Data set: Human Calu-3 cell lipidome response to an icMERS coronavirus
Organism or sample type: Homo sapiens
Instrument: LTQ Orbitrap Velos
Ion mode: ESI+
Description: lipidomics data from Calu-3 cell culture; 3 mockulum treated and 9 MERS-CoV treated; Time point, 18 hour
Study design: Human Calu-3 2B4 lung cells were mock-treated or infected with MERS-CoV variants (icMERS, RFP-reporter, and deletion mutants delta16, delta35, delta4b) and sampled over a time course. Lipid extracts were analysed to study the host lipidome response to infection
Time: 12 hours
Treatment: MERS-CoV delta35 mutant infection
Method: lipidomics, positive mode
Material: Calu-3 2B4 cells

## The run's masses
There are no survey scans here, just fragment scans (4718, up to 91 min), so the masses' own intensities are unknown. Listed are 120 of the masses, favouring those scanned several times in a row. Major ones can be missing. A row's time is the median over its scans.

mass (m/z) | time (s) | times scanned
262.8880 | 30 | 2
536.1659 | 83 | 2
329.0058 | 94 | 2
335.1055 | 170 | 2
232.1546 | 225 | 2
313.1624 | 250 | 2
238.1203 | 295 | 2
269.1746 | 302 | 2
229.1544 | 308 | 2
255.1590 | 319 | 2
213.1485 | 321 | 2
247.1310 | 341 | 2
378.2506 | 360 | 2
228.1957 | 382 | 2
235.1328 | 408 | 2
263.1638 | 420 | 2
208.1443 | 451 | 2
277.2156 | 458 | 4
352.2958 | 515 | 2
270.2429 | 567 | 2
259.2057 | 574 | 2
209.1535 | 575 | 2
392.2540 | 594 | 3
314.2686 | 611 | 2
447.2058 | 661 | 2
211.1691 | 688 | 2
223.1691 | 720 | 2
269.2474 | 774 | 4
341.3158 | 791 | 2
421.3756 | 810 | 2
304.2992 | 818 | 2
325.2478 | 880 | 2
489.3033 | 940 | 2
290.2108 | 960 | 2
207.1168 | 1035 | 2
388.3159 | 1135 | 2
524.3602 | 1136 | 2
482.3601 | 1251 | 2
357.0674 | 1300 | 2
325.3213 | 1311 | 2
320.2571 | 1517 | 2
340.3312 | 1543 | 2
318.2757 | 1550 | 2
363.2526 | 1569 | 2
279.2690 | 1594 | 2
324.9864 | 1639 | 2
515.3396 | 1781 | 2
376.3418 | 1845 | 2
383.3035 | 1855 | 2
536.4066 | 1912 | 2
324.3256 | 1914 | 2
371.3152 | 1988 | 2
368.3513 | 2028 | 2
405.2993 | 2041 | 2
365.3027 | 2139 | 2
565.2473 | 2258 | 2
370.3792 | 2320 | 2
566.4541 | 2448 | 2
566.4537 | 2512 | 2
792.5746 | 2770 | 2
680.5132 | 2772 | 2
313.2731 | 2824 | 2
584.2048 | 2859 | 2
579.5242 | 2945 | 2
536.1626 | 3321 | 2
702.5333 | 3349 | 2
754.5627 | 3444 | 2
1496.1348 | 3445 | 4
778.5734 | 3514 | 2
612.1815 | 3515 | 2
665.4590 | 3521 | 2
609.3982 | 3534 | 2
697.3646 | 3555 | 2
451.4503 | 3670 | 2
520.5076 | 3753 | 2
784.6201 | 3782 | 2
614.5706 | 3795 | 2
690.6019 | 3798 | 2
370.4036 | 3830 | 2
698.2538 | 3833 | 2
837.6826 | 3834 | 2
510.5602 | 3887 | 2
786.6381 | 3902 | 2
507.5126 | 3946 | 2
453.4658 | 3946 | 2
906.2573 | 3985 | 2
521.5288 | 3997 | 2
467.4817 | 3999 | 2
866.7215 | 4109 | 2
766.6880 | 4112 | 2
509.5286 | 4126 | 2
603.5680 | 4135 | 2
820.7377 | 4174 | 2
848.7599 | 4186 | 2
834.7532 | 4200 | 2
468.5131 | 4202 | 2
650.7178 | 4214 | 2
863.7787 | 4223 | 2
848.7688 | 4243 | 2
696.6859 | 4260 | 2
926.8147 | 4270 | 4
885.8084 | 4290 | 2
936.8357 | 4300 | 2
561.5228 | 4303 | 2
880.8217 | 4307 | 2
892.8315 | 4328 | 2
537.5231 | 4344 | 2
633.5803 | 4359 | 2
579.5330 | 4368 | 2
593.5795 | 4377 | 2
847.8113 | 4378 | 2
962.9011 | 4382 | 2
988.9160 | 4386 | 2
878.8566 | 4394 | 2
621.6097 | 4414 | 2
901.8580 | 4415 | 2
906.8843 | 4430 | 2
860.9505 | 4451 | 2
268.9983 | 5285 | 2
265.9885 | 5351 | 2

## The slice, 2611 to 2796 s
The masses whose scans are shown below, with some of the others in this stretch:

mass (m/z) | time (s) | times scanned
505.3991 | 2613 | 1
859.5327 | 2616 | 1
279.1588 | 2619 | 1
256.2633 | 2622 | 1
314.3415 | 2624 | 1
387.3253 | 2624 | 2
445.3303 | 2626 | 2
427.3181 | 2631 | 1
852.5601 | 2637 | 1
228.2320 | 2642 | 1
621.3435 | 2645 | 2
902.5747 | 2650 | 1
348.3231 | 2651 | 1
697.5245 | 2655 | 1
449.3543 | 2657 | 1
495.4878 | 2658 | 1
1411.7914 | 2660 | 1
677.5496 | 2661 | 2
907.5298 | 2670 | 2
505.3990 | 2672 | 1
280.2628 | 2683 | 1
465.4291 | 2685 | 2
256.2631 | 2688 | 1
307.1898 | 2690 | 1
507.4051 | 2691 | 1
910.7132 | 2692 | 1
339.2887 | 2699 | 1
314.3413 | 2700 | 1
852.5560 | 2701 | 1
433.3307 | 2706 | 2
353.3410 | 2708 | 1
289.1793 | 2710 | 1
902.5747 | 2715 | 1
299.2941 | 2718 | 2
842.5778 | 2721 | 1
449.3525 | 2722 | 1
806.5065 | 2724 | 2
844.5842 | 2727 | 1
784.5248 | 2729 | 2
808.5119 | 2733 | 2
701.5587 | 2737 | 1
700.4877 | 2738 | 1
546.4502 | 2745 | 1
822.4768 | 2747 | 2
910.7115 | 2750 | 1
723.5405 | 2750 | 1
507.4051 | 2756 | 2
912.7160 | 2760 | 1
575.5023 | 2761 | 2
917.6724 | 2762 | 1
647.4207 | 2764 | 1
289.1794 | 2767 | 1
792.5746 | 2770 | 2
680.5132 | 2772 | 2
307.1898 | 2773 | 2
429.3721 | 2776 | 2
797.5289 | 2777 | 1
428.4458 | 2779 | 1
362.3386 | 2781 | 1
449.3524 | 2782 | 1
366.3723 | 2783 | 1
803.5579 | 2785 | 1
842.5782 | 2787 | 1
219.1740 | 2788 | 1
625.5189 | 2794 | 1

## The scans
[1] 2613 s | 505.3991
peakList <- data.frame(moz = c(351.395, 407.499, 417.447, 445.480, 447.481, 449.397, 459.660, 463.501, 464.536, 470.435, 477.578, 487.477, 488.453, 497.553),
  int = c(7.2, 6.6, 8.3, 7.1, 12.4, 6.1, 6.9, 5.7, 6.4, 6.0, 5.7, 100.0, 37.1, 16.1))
Best ion formula, uncertain: C30H53N2O4+. A better scan would help confirm this.

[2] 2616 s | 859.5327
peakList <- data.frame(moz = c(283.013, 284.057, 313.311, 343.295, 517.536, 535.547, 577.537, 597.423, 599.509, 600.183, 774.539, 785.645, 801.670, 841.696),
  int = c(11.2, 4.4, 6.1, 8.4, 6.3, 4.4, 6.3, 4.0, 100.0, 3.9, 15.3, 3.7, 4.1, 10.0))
Best ion formula, uncertain: C45H80O13P+.

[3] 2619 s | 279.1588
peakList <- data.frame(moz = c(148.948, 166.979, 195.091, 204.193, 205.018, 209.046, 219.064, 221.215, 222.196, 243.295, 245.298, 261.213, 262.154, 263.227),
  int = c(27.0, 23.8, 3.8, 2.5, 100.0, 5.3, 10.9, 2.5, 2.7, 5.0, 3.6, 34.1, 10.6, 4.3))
Composition C16H23O4+; not identified further. A better scan would help confirm this. Some main peaks are unassigned, so the spectrum may be mixed.

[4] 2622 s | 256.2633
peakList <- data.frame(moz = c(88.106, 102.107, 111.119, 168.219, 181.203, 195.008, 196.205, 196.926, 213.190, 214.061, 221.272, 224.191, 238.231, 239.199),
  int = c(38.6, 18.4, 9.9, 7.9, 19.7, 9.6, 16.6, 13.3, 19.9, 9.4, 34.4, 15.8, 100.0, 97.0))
Best ion formula, uncertain: C16H34NO+. Some main peaks are unassigned, so the spectrum may be mixed.

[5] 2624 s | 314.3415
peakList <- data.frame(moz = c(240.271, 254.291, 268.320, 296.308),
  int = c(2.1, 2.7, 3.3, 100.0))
Best ion formula, uncertain: C20H44NO+. (p = 0.71)

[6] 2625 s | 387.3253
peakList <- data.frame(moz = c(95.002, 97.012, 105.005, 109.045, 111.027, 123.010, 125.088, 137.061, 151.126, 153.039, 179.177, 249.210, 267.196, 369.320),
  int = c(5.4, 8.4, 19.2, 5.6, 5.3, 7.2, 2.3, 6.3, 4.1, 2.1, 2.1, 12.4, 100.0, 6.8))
Composition C26H43O2+; not identified further. A better scan would help confirm this. Some main peaks are unassigned, so the spectrum may be mixed.

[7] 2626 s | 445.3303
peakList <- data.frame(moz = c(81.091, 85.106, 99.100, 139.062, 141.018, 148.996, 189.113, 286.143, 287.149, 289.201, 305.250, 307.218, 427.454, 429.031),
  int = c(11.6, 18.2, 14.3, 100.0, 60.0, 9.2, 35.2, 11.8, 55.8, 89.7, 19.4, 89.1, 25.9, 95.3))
Best ion formula, uncertain: C28H45O4+. A better scan would help confirm this. Some main peaks are unassigned, so the spectrum may be mixed.

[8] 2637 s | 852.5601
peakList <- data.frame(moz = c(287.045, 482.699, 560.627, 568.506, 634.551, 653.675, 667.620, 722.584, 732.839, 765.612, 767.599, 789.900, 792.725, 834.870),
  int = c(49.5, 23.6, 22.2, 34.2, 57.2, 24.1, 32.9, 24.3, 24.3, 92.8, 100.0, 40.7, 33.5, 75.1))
Best ion formula, uncertain: C43H83NO13P+. Another ion of the same compound would help confirm this. Some main peaks are unassigned, so the spectrum may be mixed.

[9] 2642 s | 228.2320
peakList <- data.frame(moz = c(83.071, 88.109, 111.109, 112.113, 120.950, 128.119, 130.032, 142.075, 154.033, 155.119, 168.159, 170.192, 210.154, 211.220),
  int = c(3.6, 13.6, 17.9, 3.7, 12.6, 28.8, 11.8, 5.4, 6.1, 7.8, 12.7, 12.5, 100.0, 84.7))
Best ion formula, uncertain: C14H30NO+. Some main peaks are unassigned, so the spectrum may be mixed.

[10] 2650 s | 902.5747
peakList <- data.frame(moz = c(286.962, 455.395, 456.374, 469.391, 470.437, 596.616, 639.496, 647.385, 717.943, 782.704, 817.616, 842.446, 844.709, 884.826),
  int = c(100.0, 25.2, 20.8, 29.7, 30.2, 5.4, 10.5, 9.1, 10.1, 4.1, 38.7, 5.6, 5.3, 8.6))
Best ion formula, uncertain: C47H85NO13P+. (p = 0.84). Likely class: Glycerophospholipids. Another ion of the same compound would help confirm this.
Peak formulas, by exact mass:
470.437: C32H56NO+

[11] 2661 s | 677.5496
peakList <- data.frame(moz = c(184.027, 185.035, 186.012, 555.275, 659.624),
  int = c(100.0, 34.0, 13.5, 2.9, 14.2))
Likely inorganic or metal-containing ion. A better scan would help confirm this. (p = 0.78)

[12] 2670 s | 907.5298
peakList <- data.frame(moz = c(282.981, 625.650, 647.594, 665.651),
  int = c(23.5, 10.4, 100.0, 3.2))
Composition C47H81NaO13P+; not identified further. A better scan would help confirm this.

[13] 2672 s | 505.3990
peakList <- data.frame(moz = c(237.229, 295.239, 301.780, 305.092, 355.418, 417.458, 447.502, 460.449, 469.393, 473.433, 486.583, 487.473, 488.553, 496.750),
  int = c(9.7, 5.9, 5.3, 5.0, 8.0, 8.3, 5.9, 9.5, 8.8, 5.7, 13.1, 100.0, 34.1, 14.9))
Best ion formula, uncertain: C30H53N2O4+. A better scan would help confirm this.

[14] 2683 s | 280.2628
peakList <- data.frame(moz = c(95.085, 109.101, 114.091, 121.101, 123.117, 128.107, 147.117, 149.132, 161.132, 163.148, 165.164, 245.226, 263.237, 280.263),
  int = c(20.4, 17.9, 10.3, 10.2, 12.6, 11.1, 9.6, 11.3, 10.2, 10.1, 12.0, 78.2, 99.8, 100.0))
Tentatively the lipid FA 18:2 amide (C18H33NO, [M+H]+). (p = 0.70).
Peak formulas, by exact mass:
95.085: C7H11+
109.101: C8H13+
114.091: C6H12NO+
121.101: C9H13+
123.117: C9H15+
128.107: C7H14NO+
147.117: C11H15+
149.132: C11H17+
163.148: C12H19+
165.164: C12H21+
245.226: C18H29+ (loss of H2O + NH3)
263.237: C18H31O+ (loss of NH3)
280.263: C18H34NO+ precursor

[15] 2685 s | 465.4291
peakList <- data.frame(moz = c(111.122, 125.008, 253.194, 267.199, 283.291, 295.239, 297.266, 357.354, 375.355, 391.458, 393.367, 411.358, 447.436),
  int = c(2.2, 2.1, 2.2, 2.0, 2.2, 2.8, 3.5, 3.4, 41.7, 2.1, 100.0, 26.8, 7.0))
Best ion formula, uncertain: C30H57O3+. Another ion of the same compound would help confirm this. Some main peaks are unassigned, so the spectrum may be mixed.

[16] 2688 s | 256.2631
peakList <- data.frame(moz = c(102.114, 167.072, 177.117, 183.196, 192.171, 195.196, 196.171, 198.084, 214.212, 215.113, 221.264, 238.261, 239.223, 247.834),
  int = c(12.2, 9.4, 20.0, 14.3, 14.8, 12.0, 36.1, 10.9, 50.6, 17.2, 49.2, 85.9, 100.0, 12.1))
Best ion formula, uncertain: C16H34NO+. Some main peaks are unassigned, so the spectrum may be mixed.

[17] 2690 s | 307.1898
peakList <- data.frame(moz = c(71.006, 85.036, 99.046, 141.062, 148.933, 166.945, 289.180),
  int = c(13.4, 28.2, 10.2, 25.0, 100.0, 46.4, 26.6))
Composition C18H27O4+; not identified further. A better scan would help confirm this. Some main peaks are unassigned, so the spectrum may be mixed.

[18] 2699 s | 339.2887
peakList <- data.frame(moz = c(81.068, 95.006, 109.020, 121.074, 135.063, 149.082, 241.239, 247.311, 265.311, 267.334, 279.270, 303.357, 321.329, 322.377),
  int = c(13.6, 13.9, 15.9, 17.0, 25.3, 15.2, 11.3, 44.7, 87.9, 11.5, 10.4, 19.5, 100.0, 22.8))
Composition C21H39O3+; not identified further. A better scan would help confirm this. Some main peaks are unassigned, so the spectrum may be mixed.

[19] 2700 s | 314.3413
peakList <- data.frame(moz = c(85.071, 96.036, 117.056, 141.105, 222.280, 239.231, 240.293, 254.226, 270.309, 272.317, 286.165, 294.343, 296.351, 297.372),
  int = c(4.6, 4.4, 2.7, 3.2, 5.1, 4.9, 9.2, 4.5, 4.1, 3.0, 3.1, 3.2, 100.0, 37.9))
Best ion formula, uncertain: C20H44NO+. Some main peaks are unassigned, so the spectrum may be mixed.

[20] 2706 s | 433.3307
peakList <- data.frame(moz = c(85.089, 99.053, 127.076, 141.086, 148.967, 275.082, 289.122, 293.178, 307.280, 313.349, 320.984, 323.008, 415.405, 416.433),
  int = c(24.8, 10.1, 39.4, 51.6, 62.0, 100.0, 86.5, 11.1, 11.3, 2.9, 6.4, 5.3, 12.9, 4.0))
Best ion formula, uncertain: C27H45O4+. Some main peaks are unassigned, so the spectrum may be mixed.

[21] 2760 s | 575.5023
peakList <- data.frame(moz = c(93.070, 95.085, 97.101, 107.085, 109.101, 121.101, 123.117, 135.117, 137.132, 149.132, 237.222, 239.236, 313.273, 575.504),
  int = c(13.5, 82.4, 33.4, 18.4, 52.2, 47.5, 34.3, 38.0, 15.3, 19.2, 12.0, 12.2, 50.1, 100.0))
Composition C37H67O4+; not identified further. (p = 0.99). Likely class: Glycerolipids.
Peak formulas, by exact mass:
93.070: C7H9+
95.085: C7H11+
97.101: C7H13+
107.085: C8H11+
109.101: C8H13+
121.101: C9H13+
123.117: C9H15+
135.117: C10H15+
137.132: C10H17+
149.132: C11H17+
237.222: C16H29O+
313.273: C19H37O3+
575.504: C37H67O4+ precursor

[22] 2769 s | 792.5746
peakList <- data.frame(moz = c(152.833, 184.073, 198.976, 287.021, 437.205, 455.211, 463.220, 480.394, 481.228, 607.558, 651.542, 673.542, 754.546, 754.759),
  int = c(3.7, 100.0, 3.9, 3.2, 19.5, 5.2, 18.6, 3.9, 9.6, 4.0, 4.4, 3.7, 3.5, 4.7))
Ion C42H83NO10P+, likely [M+H]+ of C42H82NO10P; structure open. (p = 0.92). Likely class: Glycerophospholipids.
Peak formulas, by exact mass:
184.073: C5H15NO4P+

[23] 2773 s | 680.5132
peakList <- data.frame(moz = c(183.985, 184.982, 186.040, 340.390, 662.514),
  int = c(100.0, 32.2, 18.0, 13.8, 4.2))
Likely inorganic or metal-containing ion. (p = 0.65)

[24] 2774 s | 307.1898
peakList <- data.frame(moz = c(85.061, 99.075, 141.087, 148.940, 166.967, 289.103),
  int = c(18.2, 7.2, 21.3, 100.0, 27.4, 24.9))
Composition C18H27O4+; not identified further. A better scan would help confirm this. Some main peaks are unassigned, so the spectrum may be mixed.

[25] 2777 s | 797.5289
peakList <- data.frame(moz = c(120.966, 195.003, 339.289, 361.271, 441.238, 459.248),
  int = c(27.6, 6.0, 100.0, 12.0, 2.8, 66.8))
Best ion formula, uncertain: C42H79NaO10P+.
Peak formulas, by exact mass:
195.003: C3H9NaO6P+
339.289: C21H39O3+
361.271: C21H38NaO3+
459.248: C21H41NaO7P+

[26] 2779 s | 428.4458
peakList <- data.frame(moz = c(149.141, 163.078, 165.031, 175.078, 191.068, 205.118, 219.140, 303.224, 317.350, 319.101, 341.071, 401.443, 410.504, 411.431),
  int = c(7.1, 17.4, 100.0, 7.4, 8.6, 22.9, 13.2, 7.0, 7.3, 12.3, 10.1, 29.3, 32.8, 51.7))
Composition C27H58NO2+; not identified further. A better scan would help confirm this. Some main peaks are unassigned, so the spectrum may be mixed.

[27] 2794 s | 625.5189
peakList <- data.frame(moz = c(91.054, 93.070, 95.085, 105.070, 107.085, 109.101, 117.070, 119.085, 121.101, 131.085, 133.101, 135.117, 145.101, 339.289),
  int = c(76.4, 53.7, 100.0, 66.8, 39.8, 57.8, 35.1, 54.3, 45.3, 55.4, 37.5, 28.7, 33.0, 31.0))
Ion C41H69O4+, likely [M+H-H2O]+ of C41H70O5; structure open. (p = 0.96). Likely class: Glycerolipids.
Peak formulas, by exact mass:
91.054: C7H7+
93.070: C7H9+
95.085: C7H11+
105.070: C8H9+
107.085: C8H11+
109.101: C8H13+
117.070: C9H9+
119.085: C9H11+
121.101: C9H13+
131.085: C10H11+
133.101: C10H13+
135.117: C10H15+
145.101: C11H13+
339.289: C21H39O3+

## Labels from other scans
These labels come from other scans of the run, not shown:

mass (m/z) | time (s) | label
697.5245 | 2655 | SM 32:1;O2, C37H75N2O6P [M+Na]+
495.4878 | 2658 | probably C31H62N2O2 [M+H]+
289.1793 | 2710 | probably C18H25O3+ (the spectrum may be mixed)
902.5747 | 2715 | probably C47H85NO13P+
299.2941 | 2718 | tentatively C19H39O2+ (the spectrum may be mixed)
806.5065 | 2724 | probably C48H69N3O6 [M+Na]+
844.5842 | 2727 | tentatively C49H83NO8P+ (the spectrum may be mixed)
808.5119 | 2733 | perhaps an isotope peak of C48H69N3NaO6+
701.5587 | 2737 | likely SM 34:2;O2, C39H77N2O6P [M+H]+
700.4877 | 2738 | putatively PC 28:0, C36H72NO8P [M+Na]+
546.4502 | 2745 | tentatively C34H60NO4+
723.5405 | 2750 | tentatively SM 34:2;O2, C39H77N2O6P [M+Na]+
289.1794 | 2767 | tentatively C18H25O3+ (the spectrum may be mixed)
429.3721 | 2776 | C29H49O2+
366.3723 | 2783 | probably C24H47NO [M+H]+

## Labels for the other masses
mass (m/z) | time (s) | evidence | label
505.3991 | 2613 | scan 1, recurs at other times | tentatively C30H53N2O4+ (perhaps background, or a peak's tail)
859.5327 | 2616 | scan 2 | tentatively C45H80O13P+
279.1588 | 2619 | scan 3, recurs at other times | probably C16H23O4+ (the spectrum may be mixed) (perhaps background, or a peak's tail)
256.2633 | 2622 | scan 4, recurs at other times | tentatively C16H34NO+ (the spectrum may be mixed) (perhaps background, or a peak's tail)
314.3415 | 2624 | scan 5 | tentatively C20H44NO+
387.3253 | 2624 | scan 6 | probably C26H43O2+ (the spectrum may be mixed)
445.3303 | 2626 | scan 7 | tentatively C28H45O4+ (the spectrum may be mixed)
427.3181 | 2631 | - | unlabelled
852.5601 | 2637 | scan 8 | tentatively C43H83NO13P+ (the spectrum may be mixed)
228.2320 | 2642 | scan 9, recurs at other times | tentatively C14H30NO+ (the spectrum may be mixed) (perhaps background, or a peak's tail)
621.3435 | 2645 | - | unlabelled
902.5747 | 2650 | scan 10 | tentatively C47H85NO13P+
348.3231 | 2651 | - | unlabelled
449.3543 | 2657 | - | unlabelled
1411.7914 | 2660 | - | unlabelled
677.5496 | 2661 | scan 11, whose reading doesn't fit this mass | unlabelled
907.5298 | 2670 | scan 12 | probably C47H81NaO13P+
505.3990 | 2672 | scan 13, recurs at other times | tentatively C30H53N2O4+ (perhaps background, or a peak's tail)
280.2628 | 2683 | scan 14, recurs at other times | tentatively FA 18:2 amide, C18H33NO [M+H]+ (perhaps background, or a peak's tail)
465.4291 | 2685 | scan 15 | tentatively C30H57O3+ (the spectrum may be mixed)
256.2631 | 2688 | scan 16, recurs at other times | tentatively C16H34NO+ (the spectrum may be mixed) (perhaps background, or a peak's tail)
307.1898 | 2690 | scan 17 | probably C18H27O4+ (the spectrum may be mixed)
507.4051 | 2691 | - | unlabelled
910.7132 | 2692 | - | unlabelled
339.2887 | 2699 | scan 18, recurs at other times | probably C21H39O3+ (the spectrum may be mixed) (perhaps background, or a peak's tail)
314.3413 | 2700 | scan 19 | tentatively C20H44NO+ (the spectrum may be mixed)
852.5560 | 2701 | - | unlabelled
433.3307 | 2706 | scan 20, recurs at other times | tentatively C27H45O4+ (the spectrum may be mixed) (perhaps background, or a peak's tail)
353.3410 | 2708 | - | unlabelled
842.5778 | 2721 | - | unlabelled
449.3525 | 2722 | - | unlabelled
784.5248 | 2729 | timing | probably [M+H]+ of the molecule that gives 806.5065 (C48H69N3O6)
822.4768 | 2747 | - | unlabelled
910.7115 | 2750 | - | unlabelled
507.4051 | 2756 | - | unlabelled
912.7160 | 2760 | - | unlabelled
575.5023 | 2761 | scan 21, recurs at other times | C37H67O4+ (perhaps background, or a peak's tail)
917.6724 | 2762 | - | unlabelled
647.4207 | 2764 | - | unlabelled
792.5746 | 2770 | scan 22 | probably C42H82NO10P [M+H]+
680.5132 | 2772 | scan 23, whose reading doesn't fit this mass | unlabelled
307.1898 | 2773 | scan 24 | probably C18H27O4+ (the spectrum may be mixed)
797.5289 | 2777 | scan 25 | tentatively C42H79NaO10P+
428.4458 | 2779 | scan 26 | probably C27H58NO2+ (the spectrum may be mixed)
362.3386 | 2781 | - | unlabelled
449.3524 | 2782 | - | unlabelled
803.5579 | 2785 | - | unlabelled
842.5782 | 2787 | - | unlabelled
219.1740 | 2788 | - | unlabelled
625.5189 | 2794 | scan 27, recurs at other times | probably C41H70O5 [M+H-H2O]+ (perhaps background, or a peak's tail)

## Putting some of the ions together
- At 2724 s, 2 masses probably come from one molecule, C48H69N3O6: 806.5065 [M+Na]+ and 784.5248 [M+H]+.